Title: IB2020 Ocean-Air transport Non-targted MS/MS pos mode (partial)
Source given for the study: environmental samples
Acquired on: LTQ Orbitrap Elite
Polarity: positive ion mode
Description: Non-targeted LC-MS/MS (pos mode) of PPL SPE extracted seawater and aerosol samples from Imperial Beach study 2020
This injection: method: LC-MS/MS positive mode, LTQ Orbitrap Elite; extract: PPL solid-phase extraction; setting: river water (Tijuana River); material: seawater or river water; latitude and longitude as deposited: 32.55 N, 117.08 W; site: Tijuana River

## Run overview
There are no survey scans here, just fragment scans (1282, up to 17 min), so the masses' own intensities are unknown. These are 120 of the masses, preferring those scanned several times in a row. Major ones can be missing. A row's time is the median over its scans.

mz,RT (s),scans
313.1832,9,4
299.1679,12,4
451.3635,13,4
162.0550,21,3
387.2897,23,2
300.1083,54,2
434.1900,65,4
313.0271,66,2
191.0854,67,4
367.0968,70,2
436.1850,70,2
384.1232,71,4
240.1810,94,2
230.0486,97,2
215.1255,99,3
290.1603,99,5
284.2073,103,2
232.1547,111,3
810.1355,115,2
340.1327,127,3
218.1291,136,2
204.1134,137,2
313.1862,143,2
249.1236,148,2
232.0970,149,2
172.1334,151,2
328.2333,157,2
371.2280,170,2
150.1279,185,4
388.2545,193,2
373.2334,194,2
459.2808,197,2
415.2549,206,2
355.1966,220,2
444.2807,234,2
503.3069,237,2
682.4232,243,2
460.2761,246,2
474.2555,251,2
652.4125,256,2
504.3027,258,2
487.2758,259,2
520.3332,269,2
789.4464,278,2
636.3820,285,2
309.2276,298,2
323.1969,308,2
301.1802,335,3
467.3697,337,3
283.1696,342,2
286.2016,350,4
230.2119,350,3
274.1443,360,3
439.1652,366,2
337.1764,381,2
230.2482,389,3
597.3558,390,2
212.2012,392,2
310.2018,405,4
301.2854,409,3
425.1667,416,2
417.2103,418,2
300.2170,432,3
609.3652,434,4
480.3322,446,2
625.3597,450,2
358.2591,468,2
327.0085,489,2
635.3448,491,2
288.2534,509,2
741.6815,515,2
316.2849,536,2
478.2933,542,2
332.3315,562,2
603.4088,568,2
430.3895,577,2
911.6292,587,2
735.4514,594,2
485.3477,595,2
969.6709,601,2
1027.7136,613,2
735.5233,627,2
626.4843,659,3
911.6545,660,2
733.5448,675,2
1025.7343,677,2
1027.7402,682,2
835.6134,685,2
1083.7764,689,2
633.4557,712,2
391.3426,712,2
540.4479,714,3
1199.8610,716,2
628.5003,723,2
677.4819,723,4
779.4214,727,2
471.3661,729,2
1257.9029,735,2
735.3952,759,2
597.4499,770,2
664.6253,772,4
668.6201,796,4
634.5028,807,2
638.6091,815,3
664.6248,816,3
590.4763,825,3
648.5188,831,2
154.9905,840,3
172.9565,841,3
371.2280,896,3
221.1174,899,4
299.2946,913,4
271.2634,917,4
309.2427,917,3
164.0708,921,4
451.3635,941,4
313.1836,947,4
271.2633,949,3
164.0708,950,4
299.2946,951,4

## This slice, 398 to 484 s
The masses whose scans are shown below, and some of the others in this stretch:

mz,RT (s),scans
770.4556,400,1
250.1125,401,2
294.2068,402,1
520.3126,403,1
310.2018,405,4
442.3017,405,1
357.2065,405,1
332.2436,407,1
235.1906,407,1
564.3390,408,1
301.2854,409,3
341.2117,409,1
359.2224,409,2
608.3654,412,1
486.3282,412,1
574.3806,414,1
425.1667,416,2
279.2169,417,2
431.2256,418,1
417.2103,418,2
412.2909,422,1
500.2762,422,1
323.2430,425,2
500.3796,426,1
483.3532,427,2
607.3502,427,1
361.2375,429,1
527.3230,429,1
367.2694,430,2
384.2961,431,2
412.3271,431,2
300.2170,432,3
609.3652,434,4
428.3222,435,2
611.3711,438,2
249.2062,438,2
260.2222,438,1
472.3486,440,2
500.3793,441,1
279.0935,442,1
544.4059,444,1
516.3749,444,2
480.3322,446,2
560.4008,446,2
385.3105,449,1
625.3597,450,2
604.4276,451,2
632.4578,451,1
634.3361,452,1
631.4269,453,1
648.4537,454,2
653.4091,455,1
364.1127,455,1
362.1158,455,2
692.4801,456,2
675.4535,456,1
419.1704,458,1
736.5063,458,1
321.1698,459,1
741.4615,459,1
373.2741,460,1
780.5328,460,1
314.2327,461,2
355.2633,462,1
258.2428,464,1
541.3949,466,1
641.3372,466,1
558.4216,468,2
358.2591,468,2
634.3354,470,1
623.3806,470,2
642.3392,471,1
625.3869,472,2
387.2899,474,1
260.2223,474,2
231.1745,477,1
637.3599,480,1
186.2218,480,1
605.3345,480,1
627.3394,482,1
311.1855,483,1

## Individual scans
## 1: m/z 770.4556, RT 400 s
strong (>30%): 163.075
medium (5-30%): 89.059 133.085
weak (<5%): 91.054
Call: Low-mass fragments fit 133.085 C6H13O3+, 89.059 C4H9O2+. Commonly read as 89.059 (polyethylene glycol unit), though other structures fit.

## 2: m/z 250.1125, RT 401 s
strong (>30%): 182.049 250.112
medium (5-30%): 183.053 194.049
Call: Likely N-(3-methylbut-2-enyl)-2-methylsulfanyl-7H-purin-6-amine, CSc1nc(NCC=C(C)C)c2[nH]cnc2n1 (C11H15N5S, [M+H]+). Estimated probability 0.74. Class: Imidazopyrimidines.
Ranked candidates for C11H15N5S [M+H]+:
- N-(3-methylbut-2-enyl)-2-methylsulfanyl-7H-purin-6-amine, CSc1nc(NCC=C(C)C)c2[nH]cnc2n1, p=74%
- none of these, p=26%

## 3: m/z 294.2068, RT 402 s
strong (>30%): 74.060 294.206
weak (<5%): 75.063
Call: Ion C17H28NO3+, likely [M+H]+ of C17H27NO3; structure open. Estimated probability 0.98. Class: Prenol lipids.
Ranked candidates for C17H27NO3 [M+H]+:
- C=C1CCCC2(C)CC3OC(=O)C(CNCCO)C3CC12 (in silico), p=16%
- none of these, p=84%

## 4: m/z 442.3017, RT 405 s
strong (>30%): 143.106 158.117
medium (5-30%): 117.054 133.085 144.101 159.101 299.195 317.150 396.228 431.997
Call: Best ion formula, uncertain: C20H44NO9+. This spectrum alone may not be enough to confirm it. Estimated probability 0.54.

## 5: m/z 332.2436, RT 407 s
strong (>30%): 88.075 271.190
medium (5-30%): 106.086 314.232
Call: Ion C17H34NO5+, likely [M+H]+ of C17H33NO5; structure open. Estimated probability 1.00.
Ranked candidates for C17H33NO5 [M+H]+:
- O=C(O)CCCCCCCCCCCC(=O)OCCNCCO (in silico), p=21%
- none of these, p=79%

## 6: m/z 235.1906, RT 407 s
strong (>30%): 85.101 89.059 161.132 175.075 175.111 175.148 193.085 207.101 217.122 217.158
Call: Low-mass fragments fit 161.132 C12H17+, 89.059 C4H9O2+, 85.101 C6H13+. Commonly read as 89.059 (polyethylene glycol unit), though other structures fit.

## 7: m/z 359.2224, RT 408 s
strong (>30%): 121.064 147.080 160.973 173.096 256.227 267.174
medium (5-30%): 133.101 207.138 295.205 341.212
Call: Ion C22H31O4+, likely [M+H]+ of C22H30O4; structure open. Estimated probability 0.93.

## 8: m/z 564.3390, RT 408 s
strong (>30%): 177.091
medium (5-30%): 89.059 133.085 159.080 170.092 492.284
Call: Low-mass fragments fit 133.085 C6H13O3+, 89.059 C4H9O2+.

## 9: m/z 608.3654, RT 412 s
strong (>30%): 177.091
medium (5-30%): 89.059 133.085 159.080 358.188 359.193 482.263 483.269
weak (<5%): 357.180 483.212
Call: Low-mass fragments fit 133.085 C6H13O3+, 89.059 C4H9O2+.

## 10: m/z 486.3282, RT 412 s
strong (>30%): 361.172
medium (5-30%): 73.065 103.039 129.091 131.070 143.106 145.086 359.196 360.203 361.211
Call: Ion formula C22H48NO10+; adduct and structure open. A better scan would help confirm this.

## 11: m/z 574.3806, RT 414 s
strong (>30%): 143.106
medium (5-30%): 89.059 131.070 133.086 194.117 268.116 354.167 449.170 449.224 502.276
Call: Best ion formula, uncertain: C26H56NO12+. Estimated probability 0.86.

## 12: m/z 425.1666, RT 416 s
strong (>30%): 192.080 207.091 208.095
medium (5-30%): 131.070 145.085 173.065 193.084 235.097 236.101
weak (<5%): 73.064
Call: Low-mass fragments fit 145.085 C7H13O3+, 131.070 C6H11O3+.

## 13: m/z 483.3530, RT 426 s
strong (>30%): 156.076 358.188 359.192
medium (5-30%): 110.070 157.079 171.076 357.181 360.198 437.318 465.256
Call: Best ion formula, uncertain: C24H51O9+. A better scan would help confirm this.

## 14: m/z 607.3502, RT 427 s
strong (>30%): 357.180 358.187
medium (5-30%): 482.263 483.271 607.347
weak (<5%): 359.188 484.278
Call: Best ion formula, uncertain: C34H47N4O6+. Estimated probability 0.69.
Ranked candidates for C34H46N4O6 [M+H]+:
- CCC1=C(C)C(Cc2[nH]c(C=C3N=C(CC4NC(=O)C(C)C4CC)C(C)=C3CCC(=O)O)c(CCC(=O)OC)c2C)NC1=O (in silico), p=14%
- CCC1=C(C)C(Cc2[nH]c(C=C3N=C(CC4NC(=O)C(C)C4CC)C(C)=C3CCC(=O)OC)c(CCC(=O)O)c2C)NC1=O (in silico), p=3%
- none of these, p=83%

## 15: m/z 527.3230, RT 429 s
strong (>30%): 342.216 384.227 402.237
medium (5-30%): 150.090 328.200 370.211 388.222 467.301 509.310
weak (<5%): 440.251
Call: Ranked ion formulas (unconfirmed): C29H43N4O5+, score 0.40. Precursor loses C2H4O2 to 467.301. Low-mass fragments fit 150.090 C9H12NO+.

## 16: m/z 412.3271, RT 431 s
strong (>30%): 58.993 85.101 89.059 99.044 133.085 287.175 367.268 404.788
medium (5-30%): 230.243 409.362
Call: Precursor loses C2H7N to 367.268. Low-mass fragments fit 133.085 C6H13O3+, 99.044 C5H7O2+, 89.059 C4H9O2+, 85.101 C6H13+. Commonly read as 133.085 (polyethylene glycol unit), 89.059 (polyethylene glycol unit), though other structures fit.

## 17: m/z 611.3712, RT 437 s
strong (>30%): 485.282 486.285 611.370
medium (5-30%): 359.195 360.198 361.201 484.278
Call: Best ion formula, uncertain: C35H56KO6+. Another ion of the same compound would help confirm this. Much of the strong signal is not assigned to this ion.

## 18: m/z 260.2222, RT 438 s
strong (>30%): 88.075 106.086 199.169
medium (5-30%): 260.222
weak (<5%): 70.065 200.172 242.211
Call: Likely N,N-bis(2-hydroxyethyl)decanamide, CCCCCCCCCC(=O)N(CCO)CCO (C14H29NO3, [M+H]+). Estimated probability 0.77. Class: Fatty Acyls.
Ranked candidates for C14H29NO3 [M+H]+:
- N,N-bis(2-hydroxyethyl)decanamide, CCCCCCCCCC(=O)N(CCO)CCO, p=77%
- none of these, p=23%

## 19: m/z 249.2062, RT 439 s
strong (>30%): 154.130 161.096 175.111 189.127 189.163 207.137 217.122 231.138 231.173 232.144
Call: Best ion formula, uncertain: C13H29O4+. This spectrum alone may not be enough to confirm it.

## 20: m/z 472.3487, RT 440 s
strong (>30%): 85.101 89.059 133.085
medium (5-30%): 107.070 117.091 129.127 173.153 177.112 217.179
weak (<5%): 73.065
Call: [M+NH4]+ of C22H46O9; best candidate, uncertain: CCCCCCOCCOCCOCCOCCOCCOCCOCCOCCO. Estimated probability 0.59. Class: Organooxygen compounds.
Ranked candidates for C22H46O9 [M+NH4]+:
- CCCCCCOCCOCCOCCOCCOCCOCCOCCOCCO, p=59%
- CCC(C)CCOCCOCCOCCOCCOCCOCCOCCOCCO, p=8%
- none of these, p=33%

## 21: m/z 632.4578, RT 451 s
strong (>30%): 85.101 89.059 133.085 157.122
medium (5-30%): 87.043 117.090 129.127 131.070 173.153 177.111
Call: [M+NH4]+ of C30H62O12; best candidate, uncertain: CCCCCCCCOCCOCCOCCOCCOCCOCCOCCOCCOCCOCCOCCO. Estimated probability 0.55. Class: Organooxygen compounds.
Ranked candidates for C30H62O12 [M+NH4]+:
- CCCCCCCCOCCOCCOCCOCCOCCOCCOCCOCCOCCOCCOCCO, p=55%
- none of these, p=45%

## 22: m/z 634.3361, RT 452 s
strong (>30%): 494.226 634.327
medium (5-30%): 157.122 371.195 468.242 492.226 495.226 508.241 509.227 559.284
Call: Low-mass fragments fit 157.122 C9H17O2+.

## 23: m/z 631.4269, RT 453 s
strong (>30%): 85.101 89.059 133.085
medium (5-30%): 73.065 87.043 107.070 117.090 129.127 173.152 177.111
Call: [M+H]+ of C30H62O13; best candidate, uncertain: CCCCCCOCCOCCOCCOCCOCCOCCOCCOCCOCCOCCOCCOCCO. Estimated probability 0.53. Class: Organooxygen compounds.
Ranked candidates for C30H62O13 [M+H]+:
- CCCCCCOCCOCCOCCOCCOCCOCCOCCOCCOCCOCCOCCOCCO, p=53%
- none of these, p=47%

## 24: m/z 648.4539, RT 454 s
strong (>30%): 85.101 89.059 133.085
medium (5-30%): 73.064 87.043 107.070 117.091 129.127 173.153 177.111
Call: Elutes with scan 23, and the two masses fit one molecule, C30H62O13, as [M+H]+ there and [M+NH4]+ here. [M+NH4]+ of C30H62O13; best candidate, uncertain: CCCCCCOCCOCCOCCOCCOCCOCCOCCOCCOCCOCCOCCOCCO. Estimated probability 0.53. Class: Organooxygen compounds.
Ranked candidates for C30H62O13 [M+NH4]+:
- CCCCCCOCCOCCOCCOCCOCCOCCOCCOCCOCCOCCOCCOCCO, p=53%
- CCC(C)CCOCCOCCOCCOCCOCCOCCOCCOCCOCCOCCOCCOCCO (in silico), p=3%
- none of these, p=44%

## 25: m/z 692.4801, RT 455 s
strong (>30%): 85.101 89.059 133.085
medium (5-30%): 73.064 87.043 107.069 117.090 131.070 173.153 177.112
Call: Ion C32H70NO14+, likely [M+NH4]+ of C32H66O14; structure open. Estimated probability 0.93.
Ranked candidates for C32H66O14 [M+NH4]+:
- CCCCCCOCCOCCOCCOCCOCCOCCOCCOCCOCCOCCOCCOCCOCCO (in silico), p=16%
- none of these, p=84%

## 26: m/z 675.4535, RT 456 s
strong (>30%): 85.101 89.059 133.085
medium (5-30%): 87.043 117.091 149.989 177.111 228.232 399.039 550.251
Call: Comes out with scan 25, and together they fit one molecule, C32H66O14, as [M+NH4]+ there and [M+H]+ here. So this ion is probably C32H67O14+.

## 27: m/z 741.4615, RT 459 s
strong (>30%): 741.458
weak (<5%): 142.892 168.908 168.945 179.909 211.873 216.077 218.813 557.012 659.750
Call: Best ion formula, uncertain: C34H70NaO15+. Another ion of the same compound would help confirm this.

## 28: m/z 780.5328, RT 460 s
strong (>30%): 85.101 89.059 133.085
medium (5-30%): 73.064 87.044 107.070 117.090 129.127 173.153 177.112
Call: Ion C36H78NO16+, likely [M+NH4]+ of C36H74O16; structure open. Estimated probability 0.93. Class: Organooxygen compounds.
Ranked candidates for C36H74O16 [M+NH4]+:
- CCCCCCOCCOCCOCCOCCOCCOCCOCCOCCOCCOCCOCCOCCOCCOCCOCCO, p=48%
- none of these, p=52%

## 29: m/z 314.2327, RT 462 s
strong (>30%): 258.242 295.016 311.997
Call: Best ion formula, uncertain: C17H32NO4+.

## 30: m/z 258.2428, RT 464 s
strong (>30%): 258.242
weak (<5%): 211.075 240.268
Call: Ion formula C15H32NO2+; adduct and structure open. A better scan would help confirm this.

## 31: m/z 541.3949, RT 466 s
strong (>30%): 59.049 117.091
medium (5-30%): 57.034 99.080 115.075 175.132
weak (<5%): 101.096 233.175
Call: [M+H]+, C27H56O10, CC(O)COC(C)COC(C)COC(C)COC(C)COC(C)COC(C)COC(C)COC(C)CO, PPG (9) [level 2] No standard was run, so an isomer is possible. Belongs to Organooxygen compounds.

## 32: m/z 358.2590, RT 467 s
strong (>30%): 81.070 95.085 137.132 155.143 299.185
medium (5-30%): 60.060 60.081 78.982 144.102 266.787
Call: Ranked ion formulas (unconfirmed): C19H36NO5+, score 0.68. The first would be C19H35NO5 as [M+H]+. Low-mass fragments fit 155.143 C10H19O+, 137.132 C10H17+, 95.085 C7H11+, 81.070 C6H9+, 60.081 C3H10N+.

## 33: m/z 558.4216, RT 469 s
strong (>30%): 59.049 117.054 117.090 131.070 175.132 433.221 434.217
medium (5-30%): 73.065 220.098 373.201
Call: Appears at about the same time as scan 31, and together they fit one molecule, C27H56O10, as [M+H]+ there and [M+NH4]+ here. Likely PPG (9), CC(O)COC(C)COC(C)COC(C)COC(C)COC(C)COC(C)COC(C)COC(C)CO (C27H56O10, [M+NH4]+). Estimated probability 0.74. Class: Organooxygen compounds.
Ranked candidates for C27H56O10 [M+NH4]+:
- PPG (9), CC(O)COC(C)COC(C)COC(C)COC(C)COC(C)COC(C)COC(C)COC(C)CO, p=74%
- none of these, p=26%

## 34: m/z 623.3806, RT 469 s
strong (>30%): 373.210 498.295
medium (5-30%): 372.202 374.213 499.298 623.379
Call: Best ion formula, uncertain: C35H51N4O6+. Estimated probability 0.57.

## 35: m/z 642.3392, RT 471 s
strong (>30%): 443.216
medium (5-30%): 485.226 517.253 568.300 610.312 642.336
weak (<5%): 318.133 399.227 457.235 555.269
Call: Ranked ion formulas (unconfirmed): C34H48N3O9+, score 0.12.

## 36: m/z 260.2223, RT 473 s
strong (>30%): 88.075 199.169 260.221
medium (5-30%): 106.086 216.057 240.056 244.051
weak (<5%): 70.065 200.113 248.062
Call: Ion C14H30NO3+, likely [M+H]+ of C14H29NO3; structure open. A better scan would help confirm this. Estimated probability 0.92.
Ranked candidates for C14H29NO3 [M+H]+:
- N,N-bis(2-hydroxyethyl)decanamide, CCCCCCCCCC(=O)N(CCO)CCO, p=28%
- 2-(2-hydroxyethylamino)ethyl decanoate, CCCCCCCCCC(=O)OCCNCCO, p=10%
- none of these, p=62%

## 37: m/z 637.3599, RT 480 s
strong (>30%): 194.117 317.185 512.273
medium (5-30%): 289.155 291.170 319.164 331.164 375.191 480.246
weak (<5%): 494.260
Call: Ion C35H49N4O7+, likely [M+H]+ of C35H48N4O7; structure open. Estimated probability 0.95.

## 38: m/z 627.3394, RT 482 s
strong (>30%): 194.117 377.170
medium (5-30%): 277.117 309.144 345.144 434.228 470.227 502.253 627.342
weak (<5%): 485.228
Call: Best ion formula, uncertain: C33H47N4O8+. Estimated probability 0.65.

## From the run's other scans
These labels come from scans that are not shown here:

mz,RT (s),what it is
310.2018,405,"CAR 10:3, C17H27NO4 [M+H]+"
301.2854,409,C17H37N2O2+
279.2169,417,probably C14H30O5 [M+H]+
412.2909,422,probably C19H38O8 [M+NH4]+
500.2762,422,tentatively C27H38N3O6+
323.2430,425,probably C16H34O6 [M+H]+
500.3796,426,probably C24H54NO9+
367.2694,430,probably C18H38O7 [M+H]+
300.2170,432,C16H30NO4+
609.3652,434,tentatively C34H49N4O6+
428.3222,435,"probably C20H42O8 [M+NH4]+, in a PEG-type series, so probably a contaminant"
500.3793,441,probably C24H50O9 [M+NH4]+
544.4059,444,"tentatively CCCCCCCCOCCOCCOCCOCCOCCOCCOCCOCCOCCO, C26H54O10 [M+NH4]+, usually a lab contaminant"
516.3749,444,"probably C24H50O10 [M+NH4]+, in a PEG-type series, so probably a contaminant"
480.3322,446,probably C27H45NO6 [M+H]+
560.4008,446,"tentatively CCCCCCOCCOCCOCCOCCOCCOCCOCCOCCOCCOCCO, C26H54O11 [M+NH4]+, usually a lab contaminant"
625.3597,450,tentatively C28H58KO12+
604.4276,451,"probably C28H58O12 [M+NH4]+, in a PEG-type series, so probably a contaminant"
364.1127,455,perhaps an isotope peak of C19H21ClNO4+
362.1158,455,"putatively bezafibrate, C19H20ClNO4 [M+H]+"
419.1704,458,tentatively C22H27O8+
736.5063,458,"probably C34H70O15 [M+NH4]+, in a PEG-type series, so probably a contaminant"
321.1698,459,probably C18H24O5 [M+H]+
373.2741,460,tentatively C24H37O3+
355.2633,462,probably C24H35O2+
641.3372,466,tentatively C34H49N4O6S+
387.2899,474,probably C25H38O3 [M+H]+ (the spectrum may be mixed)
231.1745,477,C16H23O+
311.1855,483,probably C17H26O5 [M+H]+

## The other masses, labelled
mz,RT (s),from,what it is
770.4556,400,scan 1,unknown
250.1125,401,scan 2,"likely N-(3-methylbut-2-enyl)-2-methylsulfanyl-7H-purin-6-amine, C11H15N5S [M+H]+"
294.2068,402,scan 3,probably C17H27NO3 [M+H]+
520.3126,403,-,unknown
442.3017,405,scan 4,tentatively C20H44NO9+
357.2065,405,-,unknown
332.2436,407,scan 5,probably C17H33NO5 [M+H]+
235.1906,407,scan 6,unknown
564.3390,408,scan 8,unknown
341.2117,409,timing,probably [M+H-H2O]+ of the molecule that gives 359.2224 (C22H30O4)
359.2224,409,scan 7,probably C22H30O4 [M+H]+
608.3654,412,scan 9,unknown
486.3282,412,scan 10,probably C22H48NO10+
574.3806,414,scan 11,tentatively C26H56NO12+
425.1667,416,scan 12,unknown
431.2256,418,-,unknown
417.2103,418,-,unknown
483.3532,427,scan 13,tentatively C24H51O9+
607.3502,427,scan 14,tentatively C34H47N4O6+
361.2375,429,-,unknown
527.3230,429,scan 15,unknown
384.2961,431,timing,probably [M+NH4]+ of the molecule that gives 367.2694 (C18H38O7)
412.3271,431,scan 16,unknown
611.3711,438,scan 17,tentatively C35H56KO6+ (the spectrum may be mixed)
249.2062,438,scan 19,tentatively C13H29O4+
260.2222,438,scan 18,"likely N,N-bis(2-hydroxyethyl)decanamide, C14H29NO3 [M+H]+, usually a lab contaminant"
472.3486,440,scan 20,"tentatively CCCCCCOCCOCCOCCOCCOCCOCCOCCOCCO, C22H46O9 [M+NH4]+, usually a lab contaminant"
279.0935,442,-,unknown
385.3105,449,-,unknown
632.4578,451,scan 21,"tentatively CCCCCCCCOCCOCCOCCOCCOCCOCCOCCOCCOCCOCCOCCO, C30H62O12 [M+NH4]+, usually a lab contaminant"
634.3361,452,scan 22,unknown
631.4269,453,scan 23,"tentatively CCCCCCOCCOCCOCCOCCOCCOCCOCCOCCOCCOCCOCCOCCO, C30H62O13 [M+H]+, usually a lab contaminant"
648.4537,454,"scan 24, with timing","probably [M+NH4]+ of the molecule that gives 631.4269 (tentatively CCCCCCOCCOCCOCCOCCOCCOCCOCCOCCOCCOCCOCCOCCO), usually a lab contaminant"
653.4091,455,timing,"probably [M+Na]+ of the molecule that gives 631.4269 (tentatively CCCCCCOCCOCCOCCOCCOCCOCCOCCOCCOCCOCCOCCOCCO), usually a lab contaminant"
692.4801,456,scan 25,"probably C32H66O14 [M+NH4]+, in a PEG-type series, so probably a contaminant"
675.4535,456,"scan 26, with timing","probably [M+H]+ of the molecule that gives 692.4801 (C32H66O14), in a PEG-type series, so probably a contaminant"
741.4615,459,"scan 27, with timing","probably [M+Na]+ of the molecule that gives 736.5063 (C34H70O15), in a PEG-type series, so probably a contaminant"
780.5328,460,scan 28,"probably C36H74O16 [M+NH4]+, in a PEG-type series, so probably a contaminant"
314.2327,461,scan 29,tentatively C17H32NO4+
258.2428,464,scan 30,probably C15H32NO2+
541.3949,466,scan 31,"putatively PPG (9), C27H56O10 [M+H]+, usually a lab contaminant"
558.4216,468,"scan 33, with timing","probably [M+NH4]+ of the molecule that gives 541.3949 (putatively PPG (9)), usually a lab contaminant"
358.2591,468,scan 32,unknown
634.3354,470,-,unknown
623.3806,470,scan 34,tentatively C35H51N4O6+
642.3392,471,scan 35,unknown
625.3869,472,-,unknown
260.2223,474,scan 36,probably C14H29NO3 [M+H]+
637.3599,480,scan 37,probably C35H48N4O7 [M+H]+
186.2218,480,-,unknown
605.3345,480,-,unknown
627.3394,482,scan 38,tentatively C33H47N4O8+

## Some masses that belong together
- At 409 s, 2 masses probably come from one molecule, C22H30O4: 359.2224 [M+H]+ and 341.2117 [M+H-H2O]+.
- At 430 s, 2 masses probably come from one molecule, C18H38O7: 367.2694 [M+H]+ and 384.2961 [M+NH4]+.
- At 453 s, 3 masses probably come from one molecule, tentatively CCCCCCOCCOCCOCCOCCOCCOCCOCCOCCOCCOCCOCCOCCO (C30H62O13), usually a lab contaminant: 631.4269 [M+H]+, 653.4091 [M+Na]+ and 648.4537 [M+NH4]+.
- At 456 s, 2 masses probably come from one molecule, C32H66O14, in a PEG-type series, so probably a contaminant: 692.4801 [M+NH4]+ and 675.4535 [M+H]+.
- At 458 s, 2 masses probably come from one molecule, C34H70O15, in a PEG-type series, so probably a contaminant: 736.5063 [M+NH4]+ and 741.4615 [M+Na]+.
- At 466 s, 2 masses probably come from one molecule, putatively PPG (9) (C27H56O10), usually a lab contaminant: 541.3949 [M+H]+ and 558.4216 [M+NH4]+.